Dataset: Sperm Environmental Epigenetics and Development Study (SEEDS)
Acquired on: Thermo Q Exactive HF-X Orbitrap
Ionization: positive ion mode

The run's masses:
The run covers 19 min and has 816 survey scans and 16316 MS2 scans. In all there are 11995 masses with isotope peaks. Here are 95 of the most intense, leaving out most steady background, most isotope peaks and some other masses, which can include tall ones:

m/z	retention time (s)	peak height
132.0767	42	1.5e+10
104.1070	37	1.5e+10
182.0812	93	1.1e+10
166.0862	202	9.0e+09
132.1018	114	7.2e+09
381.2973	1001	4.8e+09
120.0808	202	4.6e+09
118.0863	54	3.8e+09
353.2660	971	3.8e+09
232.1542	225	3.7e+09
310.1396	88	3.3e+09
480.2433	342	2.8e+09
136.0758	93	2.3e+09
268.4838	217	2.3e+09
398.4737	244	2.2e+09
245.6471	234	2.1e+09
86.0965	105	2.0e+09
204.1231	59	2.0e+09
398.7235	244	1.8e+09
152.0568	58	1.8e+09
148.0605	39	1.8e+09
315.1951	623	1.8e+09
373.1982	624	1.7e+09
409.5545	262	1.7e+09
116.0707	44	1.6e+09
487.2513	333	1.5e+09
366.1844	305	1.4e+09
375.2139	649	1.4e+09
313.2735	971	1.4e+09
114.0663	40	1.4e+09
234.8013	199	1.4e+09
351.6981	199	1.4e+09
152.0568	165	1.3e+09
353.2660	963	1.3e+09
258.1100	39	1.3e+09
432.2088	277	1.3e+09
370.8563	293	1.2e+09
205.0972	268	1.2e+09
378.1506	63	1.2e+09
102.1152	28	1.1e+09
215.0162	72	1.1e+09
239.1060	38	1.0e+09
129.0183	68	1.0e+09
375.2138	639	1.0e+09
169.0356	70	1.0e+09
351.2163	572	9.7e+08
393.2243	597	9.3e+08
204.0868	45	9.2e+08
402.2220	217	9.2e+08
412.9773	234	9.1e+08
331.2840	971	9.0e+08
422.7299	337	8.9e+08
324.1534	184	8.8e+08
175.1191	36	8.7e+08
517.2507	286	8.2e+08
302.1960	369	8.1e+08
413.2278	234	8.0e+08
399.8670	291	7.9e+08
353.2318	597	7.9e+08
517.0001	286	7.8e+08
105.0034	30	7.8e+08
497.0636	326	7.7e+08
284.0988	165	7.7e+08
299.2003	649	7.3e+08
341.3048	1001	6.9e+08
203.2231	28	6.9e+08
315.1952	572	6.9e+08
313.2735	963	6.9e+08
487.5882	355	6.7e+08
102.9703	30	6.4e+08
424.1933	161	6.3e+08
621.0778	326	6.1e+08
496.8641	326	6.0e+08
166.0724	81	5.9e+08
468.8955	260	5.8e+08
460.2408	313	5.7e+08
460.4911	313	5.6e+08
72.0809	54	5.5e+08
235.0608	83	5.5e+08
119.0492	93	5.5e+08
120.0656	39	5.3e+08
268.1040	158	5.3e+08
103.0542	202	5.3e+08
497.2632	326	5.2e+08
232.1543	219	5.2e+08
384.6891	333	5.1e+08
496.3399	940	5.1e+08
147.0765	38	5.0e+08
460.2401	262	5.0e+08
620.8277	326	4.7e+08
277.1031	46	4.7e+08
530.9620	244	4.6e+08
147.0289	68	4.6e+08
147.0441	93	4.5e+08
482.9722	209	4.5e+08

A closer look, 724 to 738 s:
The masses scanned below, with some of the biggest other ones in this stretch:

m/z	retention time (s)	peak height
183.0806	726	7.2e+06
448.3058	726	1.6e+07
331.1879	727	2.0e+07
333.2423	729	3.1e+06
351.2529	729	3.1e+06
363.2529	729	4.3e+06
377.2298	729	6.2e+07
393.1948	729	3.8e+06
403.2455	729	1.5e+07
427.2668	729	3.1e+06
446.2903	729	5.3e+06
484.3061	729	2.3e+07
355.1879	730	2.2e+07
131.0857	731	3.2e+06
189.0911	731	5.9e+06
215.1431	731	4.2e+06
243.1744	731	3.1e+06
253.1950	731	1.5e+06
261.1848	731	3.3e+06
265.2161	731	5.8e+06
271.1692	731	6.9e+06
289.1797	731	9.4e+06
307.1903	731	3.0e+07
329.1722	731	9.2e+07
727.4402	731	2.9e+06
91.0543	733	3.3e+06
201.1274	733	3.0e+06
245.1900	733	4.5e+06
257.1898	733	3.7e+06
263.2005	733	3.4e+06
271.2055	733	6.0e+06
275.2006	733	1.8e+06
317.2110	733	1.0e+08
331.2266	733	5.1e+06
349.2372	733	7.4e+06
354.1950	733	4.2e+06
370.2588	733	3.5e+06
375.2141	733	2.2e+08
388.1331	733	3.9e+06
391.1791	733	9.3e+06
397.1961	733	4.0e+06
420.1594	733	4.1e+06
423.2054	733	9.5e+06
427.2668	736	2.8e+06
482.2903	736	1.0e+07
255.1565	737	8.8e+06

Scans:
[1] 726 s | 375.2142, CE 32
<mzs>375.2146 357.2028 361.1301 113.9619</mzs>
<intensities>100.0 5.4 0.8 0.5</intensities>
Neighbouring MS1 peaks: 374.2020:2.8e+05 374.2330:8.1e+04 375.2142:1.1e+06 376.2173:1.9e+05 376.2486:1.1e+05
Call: Tentatively Prostaglandin E2, CCCCCC(O)C=CC1C(O)CC(=O)C1CC=CCCCC(=O)O or a related isomer (C20H32O5, [M+Na]+). Estimated probability 0.52.
Chance of each structure for C20H32O5 [M+Na]+:
  Prostaglandin E2, CCCCCC(O)C=CC1C(O)CC(=O)C1CC=CCCCC(=O)O, p=41%
  PGI2, CCCCCC(O)C=CC1C(O)CC2OC(=CCCCC(=O)O)CC21, p=21%
  PGD2 (LMFA03010004), CCCCCC(O)C=CC1C(=O)CC(O)C1CC=CCCCC(=O)O, p=8%
  CCCCCC1C(=O)CC(O)C1C=CC(O)CC=CCCCC(=O)O, p=5%
  Prostaglandin H2, CCCCCC(O)C=CC1C2CC(OO2)C1CC=CCCCC(=O)O, p=3%
  other, p=22%
Peaks:
  m/z 375.2146 C20H32NaO5+ precursor
  m/z 357.2028 C20H30NaO4+

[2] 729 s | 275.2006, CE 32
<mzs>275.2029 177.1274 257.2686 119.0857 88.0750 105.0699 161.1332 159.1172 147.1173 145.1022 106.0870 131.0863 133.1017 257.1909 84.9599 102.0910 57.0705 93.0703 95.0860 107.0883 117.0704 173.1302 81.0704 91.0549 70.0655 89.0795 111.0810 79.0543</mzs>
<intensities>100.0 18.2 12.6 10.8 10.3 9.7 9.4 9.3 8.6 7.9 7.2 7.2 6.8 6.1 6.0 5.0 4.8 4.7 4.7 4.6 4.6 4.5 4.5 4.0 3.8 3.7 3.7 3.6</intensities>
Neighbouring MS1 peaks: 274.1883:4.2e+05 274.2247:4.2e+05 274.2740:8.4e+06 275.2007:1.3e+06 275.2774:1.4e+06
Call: Neutral losses: H2O to 257.1909. Fragments with one fitting formula: 161.1332 C12H17+, 159.1172 C12H15+, 147.1173 C11H15+, 133.1017 C10H13+, 119.0857 C9H11+, 117.0704 C9H9+, 111.0810 C7H11O+, 105.0699 C8H9+, 95.0860 C7H11+, 93.0703 C7H9+, 81.0704 C6H9+, 79.0543 C6H7+, 70.0655 C4H8N+, 57.0705 C4H9+. Often a marker: 70.0655 (proline immonium); isomers are possible. No confident formula. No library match. The spectrum may be mixed.

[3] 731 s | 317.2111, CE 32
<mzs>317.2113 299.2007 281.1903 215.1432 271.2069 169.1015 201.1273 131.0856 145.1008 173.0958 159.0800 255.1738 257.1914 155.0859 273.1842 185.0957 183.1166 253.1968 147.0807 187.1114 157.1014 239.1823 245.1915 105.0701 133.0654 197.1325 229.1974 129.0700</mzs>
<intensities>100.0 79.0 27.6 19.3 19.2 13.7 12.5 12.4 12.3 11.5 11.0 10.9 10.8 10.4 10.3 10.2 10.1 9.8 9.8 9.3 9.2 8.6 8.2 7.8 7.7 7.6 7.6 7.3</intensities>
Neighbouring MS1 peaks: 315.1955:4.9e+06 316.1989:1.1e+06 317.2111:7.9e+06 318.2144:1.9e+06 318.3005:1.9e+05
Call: The ion is C20H29O3+. Estimated probability 1.00.
Peaks:
  m/z 317.2113 C20H29O3+ precursor
  m/z 299.2007 C20H27O2+
  m/z 281.1903 C20H25O+
  m/z 273.1842 C18H25O2+
  m/z 271.2069 C19H27O+
  m/z 255.1738 C18H23O+
  m/z 215.1432 C15H19O+
  m/z 201.1273 C14H17O+
  m/z 197.1325 C15H17+
  m/z 187.1114 C13H15O+
  m/z 185.0957 C13H13O+
  m/z 183.1166 C14H15+
  m/z 173.0958 C12H13O+
  m/z 169.1015 C13H13+
  m/z 159.0800 C11H11O+
  m/z 157.1014 C12H13+
  m/z 155.0859 C12H11+
  m/z 147.0807 C10H11O+
  m/z 145.1008 C11H13+
  m/z 133.0654 C9H9O+
  m/z 131.0856 C10H11+
  m/z 129.0700 C10H9+
  m/z 105.0701 C8H9+

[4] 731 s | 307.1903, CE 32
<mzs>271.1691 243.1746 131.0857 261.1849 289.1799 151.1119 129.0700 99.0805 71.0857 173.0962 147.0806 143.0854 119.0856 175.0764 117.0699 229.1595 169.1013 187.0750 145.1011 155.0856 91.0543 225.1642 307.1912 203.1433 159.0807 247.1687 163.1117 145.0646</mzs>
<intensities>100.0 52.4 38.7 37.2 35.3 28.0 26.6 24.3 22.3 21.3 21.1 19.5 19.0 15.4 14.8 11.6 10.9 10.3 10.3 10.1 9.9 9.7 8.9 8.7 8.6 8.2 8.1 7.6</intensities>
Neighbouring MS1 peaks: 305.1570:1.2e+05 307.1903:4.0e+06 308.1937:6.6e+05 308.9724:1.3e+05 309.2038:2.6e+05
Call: The ion is C18H27O4+. Estimated probability 1.00.
Peaks:
  m/z 307.1912 C18H27O4+ precursor
  m/z 289.1799 C18H25O3+
  m/z 271.1691 C18H23O2+
  m/z 261.1849 C17H25O2+
  m/z 247.1687 C16H23O2+
  m/z 243.1746 C17H23O+
  m/z 229.1595 C16H21O+
  m/z 225.1642 C17H21+
  m/z 203.1433 C14H19O+
  m/z 175.0764 C11H11O2+
  m/z 173.0962 C12H13O+
  m/z 163.1117 C11H15O+
  m/z 159.0807 C11H11O+
  m/z 155.0856 C12H11+
  m/z 151.1119 C10H15O+
  m/z 147.0806 C10H11O+
  m/z 145.1011 C11H13+
  m/z 145.0646 C10H9O+
  m/z 143.0854 C11H11+
  m/z 131.0857 C10H11+
  m/z 129.0700 C10H9+
  m/z 119.0856 C9H11+
  m/z 117.0699 C9H9+
  m/z 99.0805 C6H11O+
  m/z 91.0543 C7H7+
  m/z 71.0857 C5H11+

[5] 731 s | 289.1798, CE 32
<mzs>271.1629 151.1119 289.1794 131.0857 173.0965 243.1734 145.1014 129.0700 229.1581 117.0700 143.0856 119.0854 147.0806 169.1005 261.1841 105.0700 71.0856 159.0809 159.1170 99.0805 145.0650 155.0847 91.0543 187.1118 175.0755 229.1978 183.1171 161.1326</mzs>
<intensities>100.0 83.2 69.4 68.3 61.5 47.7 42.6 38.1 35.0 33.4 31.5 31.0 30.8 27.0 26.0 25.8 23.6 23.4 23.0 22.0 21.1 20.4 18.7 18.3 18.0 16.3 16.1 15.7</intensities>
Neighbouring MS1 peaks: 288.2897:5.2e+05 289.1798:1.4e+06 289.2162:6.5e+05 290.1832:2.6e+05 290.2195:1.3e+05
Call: The ion is C18H25O3+. Estimated probability 1.00.
Peaks:
  m/z 289.1794 C18H25O3+ precursor
  m/z 229.1581 C16H21O+
  m/z 187.1118 C13H15O+
  m/z 183.1171 C14H15+
  m/z 175.0755 C11H11O2+
  m/z 173.0965 C12H13O+
  m/z 169.1005 C13H13+
  m/z 161.1326 C12H17+
  m/z 159.1170 C12H15+
  m/z 159.0809 C11H11O+
  m/z 155.0847 C12H11+
  m/z 151.1119 C10H15O+
  m/z 147.0806 C10H11O+
  m/z 145.1014 C11H13+
  m/z 145.0650 C10H9O+
  m/z 143.0856 C11H11+
  m/z 131.0857 C10H11+
  m/z 129.0700 C10H9+
  m/z 119.0854 C9H11+
  m/z 117.0700 C9H9+
  m/z 105.0700 C8H9+
  m/z 99.0805 C6H11O+
  m/z 91.0543 C7H7+
  m/z 71.0856 C5H11+

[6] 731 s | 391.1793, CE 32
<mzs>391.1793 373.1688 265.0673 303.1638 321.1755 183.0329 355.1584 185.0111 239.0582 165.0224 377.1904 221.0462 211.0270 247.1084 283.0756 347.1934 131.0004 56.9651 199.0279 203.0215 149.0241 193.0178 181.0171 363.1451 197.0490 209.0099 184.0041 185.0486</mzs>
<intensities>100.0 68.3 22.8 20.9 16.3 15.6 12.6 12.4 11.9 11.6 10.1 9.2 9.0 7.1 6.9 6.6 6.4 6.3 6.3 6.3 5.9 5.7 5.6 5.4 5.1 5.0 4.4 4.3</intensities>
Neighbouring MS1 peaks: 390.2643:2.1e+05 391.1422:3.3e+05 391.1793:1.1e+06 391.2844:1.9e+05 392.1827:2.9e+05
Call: Reads as metal adduct ion. Estimated probability 0.56.

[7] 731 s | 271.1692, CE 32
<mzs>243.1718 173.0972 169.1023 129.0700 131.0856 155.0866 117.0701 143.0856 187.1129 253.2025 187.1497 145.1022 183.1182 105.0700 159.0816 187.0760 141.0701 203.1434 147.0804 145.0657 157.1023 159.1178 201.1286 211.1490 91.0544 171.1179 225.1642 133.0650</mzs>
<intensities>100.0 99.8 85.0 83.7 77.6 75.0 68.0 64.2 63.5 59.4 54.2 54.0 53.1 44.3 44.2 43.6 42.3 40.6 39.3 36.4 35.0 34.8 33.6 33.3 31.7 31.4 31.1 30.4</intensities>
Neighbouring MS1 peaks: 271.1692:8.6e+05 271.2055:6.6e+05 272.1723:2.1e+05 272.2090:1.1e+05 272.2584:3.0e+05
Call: The ion is C18H23O2+. Estimated probability 0.93.
Peaks:
  m/z 225.1642 C17H21+
  m/z 211.1490 C16H19+
  m/z 203.1434 C14H19O+
  m/z 201.1286 C14H17O+
  m/z 187.1129 C13H15O+
  m/z 187.0760 C12H11O2+
  m/z 173.0972 C12H13O+
  m/z 171.1179 C13H15+
  m/z 159.1178 C12H15+
  m/z 157.1023 C12H13+
  m/z 155.0866 C12H11+
  m/z 147.0804 C10H11O+
  m/z 145.1022 C11H13+
  m/z 145.0657 C10H9O+
  m/z 143.0856 C11H11+
  m/z 141.0701 C11H9+
  m/z 133.0650 C9H9O+
  m/z 131.0856 C10H11+
  m/z 129.0700 C10H9+
  m/z 117.0701 C9H9+
  m/z 105.0700 C8H9+
  m/z 91.0544 C7H7+

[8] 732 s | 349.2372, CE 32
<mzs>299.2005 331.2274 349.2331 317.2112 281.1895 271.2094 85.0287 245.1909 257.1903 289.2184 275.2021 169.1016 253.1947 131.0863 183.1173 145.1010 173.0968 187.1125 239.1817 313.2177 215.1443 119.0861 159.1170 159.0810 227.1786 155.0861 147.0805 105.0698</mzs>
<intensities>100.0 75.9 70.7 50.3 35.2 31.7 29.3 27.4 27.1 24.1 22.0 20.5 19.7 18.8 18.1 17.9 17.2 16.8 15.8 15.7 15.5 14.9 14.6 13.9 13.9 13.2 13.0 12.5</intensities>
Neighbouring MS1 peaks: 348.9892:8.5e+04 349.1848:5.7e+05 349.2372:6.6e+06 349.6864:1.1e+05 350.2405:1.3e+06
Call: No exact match. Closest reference: Prostaglandin E2, CCCCCC(O)C=CC1C(O)CC(=O)C1CC=CCCCC(=O)O ([M+H-H2O]+ 335.2217), shifted by +14.0157 (+CH2). Ion formula C21H33O4+. The formula is firmer than the structure.
Peaks:
  m/z 331.2274 C21H31O3+
  m/z 317.2112 C20H29O3+
  m/z 299.2005 C20H27O2+
  m/z 281.1895 C20H25O+
  m/z 257.1903 C18H25O+
  m/z 253.1947 C19H25+
  m/z 245.1909 C17H25O+
  m/z 227.1786 C17H23+
  m/z 187.1125 C13H15O+
  m/z 183.1173 C14H15+
  m/z 173.0968 C12H13O+
  m/z 169.1016 C13H13+
  m/z 159.1170 C12H15+
  m/z 147.0805 C10H11O+
  m/z 145.1010 C11H13+
  m/z 131.0863 C10H11+
  m/z 119.0861 C9H11+
  m/z 105.0698 C8H9+
  m/z 85.0287 C4H5O2+

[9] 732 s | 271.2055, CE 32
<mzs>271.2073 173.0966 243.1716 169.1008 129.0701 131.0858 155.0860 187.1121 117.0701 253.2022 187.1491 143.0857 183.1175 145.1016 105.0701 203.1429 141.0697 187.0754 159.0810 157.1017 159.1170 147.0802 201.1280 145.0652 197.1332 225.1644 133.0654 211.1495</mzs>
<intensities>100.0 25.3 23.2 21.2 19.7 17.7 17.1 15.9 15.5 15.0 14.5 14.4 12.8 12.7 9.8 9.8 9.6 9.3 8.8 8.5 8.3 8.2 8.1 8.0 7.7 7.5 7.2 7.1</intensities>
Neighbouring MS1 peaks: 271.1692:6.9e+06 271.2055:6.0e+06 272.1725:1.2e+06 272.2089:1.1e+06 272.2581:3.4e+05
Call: Best ion formula, uncertain: C19H27O+. Possibly formed in the source. Estimated probability 0.83. The spectrum may be mixed.
Peaks:
  m/z 271.2073 C19H27O+ precursor
  m/z 225.1644 C17H21+
  m/z 203.1429 C14H19O+
  m/z 201.1280 C14H17O+
  m/z 197.1332 C15H17+
  m/z 187.1491 C14H19+
  m/z 187.1121 C13H15O+
  m/z 183.1175 C14H15+
  m/z 173.0966 C12H13O+
  m/z 169.1008 C13H13+
  m/z 159.1170 C12H15+
  m/z 159.0810 C11H11O+
  m/z 157.1017 C12H13+
  m/z 155.0860 C12H11+
  m/z 147.0802 C10H11O+
  m/z 145.1016 C11H13+
  m/z 145.0652 C10H9O+
  m/z 143.0857 C11H11+
  m/z 141.0697 C11H9+
  m/z 133.0654 C9H9O+
  m/z 131.0858 C10H11+
  m/z 129.0701 C10H9+
  m/z 117.0701 C9H9+
  m/z 105.0701 C8H9+

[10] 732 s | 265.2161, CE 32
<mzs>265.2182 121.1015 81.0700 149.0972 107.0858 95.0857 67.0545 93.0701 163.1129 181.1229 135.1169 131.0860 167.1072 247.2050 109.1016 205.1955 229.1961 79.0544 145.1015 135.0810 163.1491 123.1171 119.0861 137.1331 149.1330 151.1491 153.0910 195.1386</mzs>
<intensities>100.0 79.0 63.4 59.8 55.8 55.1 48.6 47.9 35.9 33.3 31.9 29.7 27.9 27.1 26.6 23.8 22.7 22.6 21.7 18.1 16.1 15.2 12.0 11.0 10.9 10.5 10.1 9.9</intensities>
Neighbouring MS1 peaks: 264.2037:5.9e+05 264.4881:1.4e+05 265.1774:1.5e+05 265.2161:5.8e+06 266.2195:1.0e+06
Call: Neutral losses: H2O to 247.2050, 2 H2O to 229.1961, C2H4O2 to 205.1955. Fragments with one fitting formula: 167.1072 C10H15O2+, 149.1330 C11H17+, 137.1331 C10H17+, 135.1169 C10H15+, 135.0810 C9H11O+, 123.1171 C9H15+, 121.1015 C9H13+, 119.0861 C9H11+, 109.1016 C8H13+, 107.0858 C8H11+, 95.0857 C7H11+, 93.0701 C7H9+, 81.0700 C6H9+, 79.0544 C6H7+, 67.0545 C5H7+. No confident formula. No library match.

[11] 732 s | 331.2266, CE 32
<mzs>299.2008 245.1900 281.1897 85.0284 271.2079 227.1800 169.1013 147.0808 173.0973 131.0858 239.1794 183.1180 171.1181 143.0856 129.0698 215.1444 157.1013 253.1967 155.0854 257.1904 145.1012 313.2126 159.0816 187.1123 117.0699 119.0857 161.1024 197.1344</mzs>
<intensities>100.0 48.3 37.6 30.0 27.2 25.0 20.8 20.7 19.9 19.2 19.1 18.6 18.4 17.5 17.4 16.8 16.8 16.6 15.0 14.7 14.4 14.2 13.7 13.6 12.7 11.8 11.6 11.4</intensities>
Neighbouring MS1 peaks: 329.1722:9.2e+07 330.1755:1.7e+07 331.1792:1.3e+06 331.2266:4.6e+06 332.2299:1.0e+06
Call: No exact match. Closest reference: Prostaglandin E2, CCCCCC(O)C=CC1C(O)CC(=O)C1CC=CCCCC(=O)O ([M+H-2H2O]+ 317.2111), shifted by +14.0157 (+CH2). That gives C21H31O3+. The link is tentative.
Peaks:
  m/z 299.2008 C20H27O2+
  m/z 281.1897 C20H25O+
  m/z 257.1904 C18H25O+
  m/z 245.1900 C17H25O+
  m/z 239.1794 C18H23+
  m/z 227.1800 C17H23+
  m/z 187.1123 C13H15O+
  m/z 169.1013 C13H13+
  m/z 157.1013 C12H13+
  m/z 155.0854 C12H11+
  m/z 147.0808 C10H11O+
  m/z 145.1012 C11H13+
  m/z 143.0856 C11H11+
  m/z 131.0858 C10H11+
  m/z 129.0698 C10H9+
  m/z 119.0857 C9H11+
  m/z 117.0699 C9H9+

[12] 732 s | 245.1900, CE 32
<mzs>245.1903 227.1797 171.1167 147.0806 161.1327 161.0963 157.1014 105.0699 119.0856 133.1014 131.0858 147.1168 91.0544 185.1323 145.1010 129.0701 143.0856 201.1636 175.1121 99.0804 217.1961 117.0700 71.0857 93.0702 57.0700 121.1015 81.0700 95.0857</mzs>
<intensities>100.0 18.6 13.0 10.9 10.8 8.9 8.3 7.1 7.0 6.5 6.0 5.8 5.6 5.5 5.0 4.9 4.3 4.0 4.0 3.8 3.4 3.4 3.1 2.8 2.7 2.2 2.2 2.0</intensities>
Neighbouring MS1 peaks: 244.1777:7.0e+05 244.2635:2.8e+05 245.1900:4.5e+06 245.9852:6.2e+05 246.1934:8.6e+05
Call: The ion is C17H25O+. Estimated probability 1.00.
Peaks:
  m/z 245.1903 C17H25O+ precursor
  m/z 227.1797 C17H23+
  m/z 217.1961 C16H25+
  m/z 201.1636 C15H21+
  m/z 185.1323 C14H17+
  m/z 175.1121 C12H15O+
  m/z 171.1167 C13H15+
  m/z 161.1327 C12H17+
  m/z 161.0963 C11H13O+
  m/z 157.1014 C12H13+
  m/z 147.1168 C11H15+
  m/z 147.0806 C10H11O+
  m/z 145.1010 C11H13+
  m/z 143.0856 C11H11+
  m/z 133.1014 C10H13+
  m/z 131.0858 C10H11+
  m/z 129.0701 C10H9+
  m/z 121.1015 C9H13+
  m/z 119.0856 C9H11+
  m/z 117.0700 C9H9+
  m/z 105.0699 C8H9+
  m/z 99.0804 C6H11O+
  m/z 95.0857 C7H11+
  m/z 93.0702 C7H9+
  m/z 91.0544 C7H7+
  m/z 81.0700 C6H9+
  m/z 71.0857 C5H11+
  m/z 57.0700 C4H9+

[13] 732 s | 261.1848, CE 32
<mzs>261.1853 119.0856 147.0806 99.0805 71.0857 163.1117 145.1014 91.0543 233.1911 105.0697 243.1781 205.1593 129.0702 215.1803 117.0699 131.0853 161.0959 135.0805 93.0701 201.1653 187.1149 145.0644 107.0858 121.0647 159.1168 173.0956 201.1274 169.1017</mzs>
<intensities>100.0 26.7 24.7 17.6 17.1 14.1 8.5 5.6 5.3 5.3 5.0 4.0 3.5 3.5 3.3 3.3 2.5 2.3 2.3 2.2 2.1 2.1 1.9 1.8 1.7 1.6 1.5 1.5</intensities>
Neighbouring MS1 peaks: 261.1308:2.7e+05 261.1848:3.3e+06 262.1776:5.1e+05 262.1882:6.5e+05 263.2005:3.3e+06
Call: Appears at about the same time as scan 4, which has this ion among its fragments, so it may be a piece broken off in the ion source. Without that clue: The ion is C17H25O2+. Estimated probability 0.99.
Peaks:
  m/z 261.1853 C17H25O2+ precursor
  m/z 233.1911 C16H25O+
  m/z 215.1803 C16H23+
  m/z 205.1593 C14H21O+
  m/z 201.1274 C14H17O+
  m/z 173.0956 C12H13O+
  m/z 163.1117 C11H15O+
  m/z 161.0959 C11H13O+
  m/z 159.1168 C12H15+
  m/z 147.0806 C10H11O+
  m/z 145.1014 C11H13+
  m/z 145.0644 C10H9O+
  m/z 135.0805 C9H11O+
  m/z 131.0853 C10H11+
  m/z 129.0702 C10H9+
  m/z 121.0647 C8H9O+
  m/z 119.0856 C9H11+
  m/z 117.0699 C9H9+
  m/z 107.0858 C8H11+
  m/z 105.0697 C8H9+
  m/z 99.0805 C6H11O+
  m/z 93.0701 C7H9+
  m/z 91.0543 C7H7+
  m/z 71.0857 C5H11+

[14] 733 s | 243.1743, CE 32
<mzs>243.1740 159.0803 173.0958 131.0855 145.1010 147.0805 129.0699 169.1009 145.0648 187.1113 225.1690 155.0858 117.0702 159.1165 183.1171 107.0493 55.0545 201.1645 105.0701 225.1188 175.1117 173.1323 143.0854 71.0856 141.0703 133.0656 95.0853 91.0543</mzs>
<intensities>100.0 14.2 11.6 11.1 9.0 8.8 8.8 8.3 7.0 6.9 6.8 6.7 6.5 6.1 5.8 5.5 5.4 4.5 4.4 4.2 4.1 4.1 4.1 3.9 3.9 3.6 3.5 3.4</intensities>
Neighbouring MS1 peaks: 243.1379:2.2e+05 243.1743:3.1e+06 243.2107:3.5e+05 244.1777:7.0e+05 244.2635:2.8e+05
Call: Appears at about the same time as scan 4, whose fragments include this mass, so it may be a piece broken off in the ion source. From this scan alone: The ion is C17H23O+. Estimated probability 1.00.
Peaks:
  m/z 243.1740 C17H23O+ precursor
  m/z 201.1645 C15H21+
  m/z 187.1113 C13H15O+
  m/z 183.1171 C14H15+
  m/z 175.1117 C12H15O+
  m/z 173.1323 C13H17+
  m/z 173.0958 C12H13O+
  m/z 169.1009 C13H13+
  m/z 159.1165 C12H15+
  m/z 159.0803 C11H11O+
  m/z 155.0858 C12H11+
  m/z 147.0805 C10H11O+
  m/z 145.1010 C11H13+
  m/z 145.0648 C10H9O+
  m/z 143.0854 C11H11+
  m/z 141.0703 C11H9+
  m/z 133.0656 C9H9O+
  m/z 131.0855 C10H11+
  m/z 129.0699 C10H9+
  m/z 117.0702 C9H9+
  m/z 107.0493 C7H7O+
  m/z 105.0701 C8H9+
  m/z 95.0853 C7H11+
  m/z 91.0543 C7H7+
  m/z 71.0856 C5H11+
  m/z 55.0545 C4H7+

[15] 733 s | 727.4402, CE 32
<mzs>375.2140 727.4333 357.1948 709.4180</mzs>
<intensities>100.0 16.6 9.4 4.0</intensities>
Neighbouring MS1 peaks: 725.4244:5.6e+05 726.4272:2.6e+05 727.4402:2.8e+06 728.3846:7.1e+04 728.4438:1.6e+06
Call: Elutes with scan 1, and the two masses fit one molecule, C20H32O5, as [M+Na]+ there and [2M+Na]+ here. That would make the ion C40H64NaO10+.
Peaks:
  m/z 727.4333 C40H64NaO10+ precursor
  m/z 375.2140 C20H32NaO5+

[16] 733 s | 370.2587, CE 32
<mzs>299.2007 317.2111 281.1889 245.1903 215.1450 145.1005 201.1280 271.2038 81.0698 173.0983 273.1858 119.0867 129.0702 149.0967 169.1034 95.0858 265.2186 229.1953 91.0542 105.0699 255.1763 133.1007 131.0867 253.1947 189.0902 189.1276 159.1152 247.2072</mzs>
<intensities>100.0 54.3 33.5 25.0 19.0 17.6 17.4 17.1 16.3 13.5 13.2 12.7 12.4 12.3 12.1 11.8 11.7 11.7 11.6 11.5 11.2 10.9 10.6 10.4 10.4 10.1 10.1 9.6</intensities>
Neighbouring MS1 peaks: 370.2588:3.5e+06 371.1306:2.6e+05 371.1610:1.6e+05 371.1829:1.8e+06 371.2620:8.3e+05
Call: Elutes with scan 1, and together they fit one molecule, C20H32O5, as [M+Na]+ there and [M+NH4]+ here. [M+NH4]+ of C20H32O5; probably Prostaglandin E2, CCCCCC(O)C=CC1C(O)CC(=O)C1CC=CCCCC(=O)O or a near isomer. Estimated probability 0.81.
Chance of each structure for C20H32O5 [M+NH4]+:
  Prostaglandin E2, CCCCCC(O)C=CC1C(O)CC(=O)C1CC=CCCCC(=O)O, p=48%
  CCCCCC=CCC1C(=O)CC(O)C1C=CC(O)CCCC(=O)O, p=9%
  other, p=43%
Peaks:
  m/z 317.2111 C20H29O3+
  m/z 299.2007 C20H27O2+
  m/z 273.1858 C18H25O2+
  m/z 253.1947 C19H25+
  m/z 245.1903 C17H25O+
  m/z 229.1953 C17H25+
  m/z 201.1280 C14H17O+
  m/z 189.1276 C13H17O+
  m/z 189.0902 C12H13O2+
  m/z 149.0967 C10H13O+
  m/z 145.1005 C11H13+
  m/z 133.1007 C10H13+
  m/z 129.0702 C10H9+
  m/z 105.0699 C8H9+
  m/z 95.0858 C7H11+
  m/z 91.0542 C7H7+
  m/z 81.0698 C6H9+

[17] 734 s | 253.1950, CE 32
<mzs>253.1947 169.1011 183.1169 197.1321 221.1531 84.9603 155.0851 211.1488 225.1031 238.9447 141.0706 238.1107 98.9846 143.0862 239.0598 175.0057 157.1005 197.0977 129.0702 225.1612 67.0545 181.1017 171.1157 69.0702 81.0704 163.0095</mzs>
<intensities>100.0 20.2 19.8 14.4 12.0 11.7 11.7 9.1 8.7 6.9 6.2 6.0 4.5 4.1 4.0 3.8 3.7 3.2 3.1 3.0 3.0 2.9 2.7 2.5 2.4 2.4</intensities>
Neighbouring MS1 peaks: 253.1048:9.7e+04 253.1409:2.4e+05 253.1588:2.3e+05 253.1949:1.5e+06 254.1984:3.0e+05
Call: Appears at about the same time as scan 16, which has this ion among its fragments, so it may be a piece formed before the scan. Without that clue: The ion is C19H25+. Estimated probability 0.99.
Peaks:
  m/z 253.1947 C19H25+ precursor
  m/z 211.1488 C16H19+
  m/z 197.1321 C15H17+
  m/z 183.1169 C14H15+
  m/z 181.1017 C14H13+
  m/z 169.1011 C13H13+
  m/z 157.1005 C12H13+
  m/z 155.0851 C12H11+
  m/z 143.0862 C11H11+
  m/z 141.0706 C11H9+
  m/z 129.0702 C10H9+
  m/z 81.0704 C6H9+
  m/z 69.0702 C5H9+
  m/z 67.0545 C5H7+

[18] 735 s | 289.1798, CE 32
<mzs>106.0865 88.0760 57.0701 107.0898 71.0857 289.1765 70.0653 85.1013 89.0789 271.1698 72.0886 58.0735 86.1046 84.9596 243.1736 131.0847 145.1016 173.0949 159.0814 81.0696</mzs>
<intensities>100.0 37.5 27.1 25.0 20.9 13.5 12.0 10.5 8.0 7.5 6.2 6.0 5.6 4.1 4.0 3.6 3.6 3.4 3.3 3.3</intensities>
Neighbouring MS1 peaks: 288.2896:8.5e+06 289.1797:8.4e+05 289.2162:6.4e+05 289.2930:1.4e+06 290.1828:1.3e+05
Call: Fragments with one fitting formula: 88.0760 C4H10NO+, 85.1013 C6H13+, 71.0857 C5H11+, 70.0653 C4H8N+, 57.0701 C4H9+. No confident formula. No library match. The spectrum may be mixed.

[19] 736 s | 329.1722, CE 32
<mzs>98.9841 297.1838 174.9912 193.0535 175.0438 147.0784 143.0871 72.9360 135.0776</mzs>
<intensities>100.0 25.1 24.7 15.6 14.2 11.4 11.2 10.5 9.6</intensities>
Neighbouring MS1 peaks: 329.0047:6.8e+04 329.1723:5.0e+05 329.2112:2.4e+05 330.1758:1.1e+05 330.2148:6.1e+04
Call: Candidate ion formulas, none certain: C18H26NaO4+ 0.23. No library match.

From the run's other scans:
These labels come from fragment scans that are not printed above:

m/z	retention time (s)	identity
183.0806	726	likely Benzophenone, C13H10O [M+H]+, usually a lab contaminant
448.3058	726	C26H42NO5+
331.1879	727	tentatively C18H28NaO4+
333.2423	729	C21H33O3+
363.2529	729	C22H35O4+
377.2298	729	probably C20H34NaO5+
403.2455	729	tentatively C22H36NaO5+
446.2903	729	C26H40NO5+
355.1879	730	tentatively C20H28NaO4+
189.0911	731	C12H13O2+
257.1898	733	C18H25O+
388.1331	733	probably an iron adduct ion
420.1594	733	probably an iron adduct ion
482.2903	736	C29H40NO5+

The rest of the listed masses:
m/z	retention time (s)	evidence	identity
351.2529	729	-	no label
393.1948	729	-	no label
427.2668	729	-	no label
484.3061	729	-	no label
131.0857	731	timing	probably an in-source fragment of the molecule that gives 307.1903 (C18H27O4+)
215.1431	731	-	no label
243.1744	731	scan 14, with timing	C17H23O+, probably an in-source fragment of the molecule that gives 307.1903 (C18H27O4+)
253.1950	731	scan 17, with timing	C19H25+, probably an in-source fragment of the molecule that gives 370.2588 (likely Prostaglandin E2 or an isomer)
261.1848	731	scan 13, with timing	C17H25O2+, probably an in-source fragment of the molecule that gives 307.1903 (C18H27O4+)
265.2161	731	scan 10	no label
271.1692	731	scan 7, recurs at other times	C18H23O2+ (perhaps background, or a peak's tail)
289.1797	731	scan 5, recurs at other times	C18H25O3+ (perhaps background, or a peak's tail)
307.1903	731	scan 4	C18H27O4+
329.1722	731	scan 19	no label
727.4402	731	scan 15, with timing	probably [2M+Na]+ of the molecule that gives 370.2588 (likely Prostaglandin E2 or an isomer)
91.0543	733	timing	probably an in-source fragment of the molecule that gives 370.2588 (likely Prostaglandin E2 or an isomer)
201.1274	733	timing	probably an in-source fragment of the molecule that gives 370.2588 (likely Prostaglandin E2 or an isomer)
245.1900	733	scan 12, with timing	C17H25O+, probably an in-source fragment of the molecule that gives 370.2588 (likely Prostaglandin E2 or an isomer)
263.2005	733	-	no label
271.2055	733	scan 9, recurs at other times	tentatively C19H27O+ (the spectrum may be mixed) (perhaps background, or a peak's tail)
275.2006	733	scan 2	no label
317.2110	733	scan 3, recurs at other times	C20H29O3+ (perhaps background, or a peak's tail)
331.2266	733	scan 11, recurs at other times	C21H31O3+ (perhaps background, or a peak's tail)
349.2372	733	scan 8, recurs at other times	C21H33O4+ (perhaps background, or a peak's tail)
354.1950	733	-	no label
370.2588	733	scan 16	likely Prostaglandin E2 or an isomer, C20H32O5 [M+NH4]+
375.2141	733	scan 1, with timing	probably [M+Na]+ of the molecule that gives 370.2588 (likely Prostaglandin E2 or an isomer)
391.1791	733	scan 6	probably a metal adduct ion
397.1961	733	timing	probably [M+2Na-H]+ of the molecule that gives 370.2588 (likely Prostaglandin E2 or an isomer)
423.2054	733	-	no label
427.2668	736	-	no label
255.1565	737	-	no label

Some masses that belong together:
- At 733 s, 8 masses probably come from one molecule, likely Prostaglandin E2 or an isomer (C20H32O5): 370.2588 [M+NH4]+, 375.2141 [M+Na]+, 397.1961 [M+2Na-H]+, 727.4402 [2M+Na]+, 91.0543 fragment, 201.1274 fragment, 245.1900 fragment and 253.1950 fragment.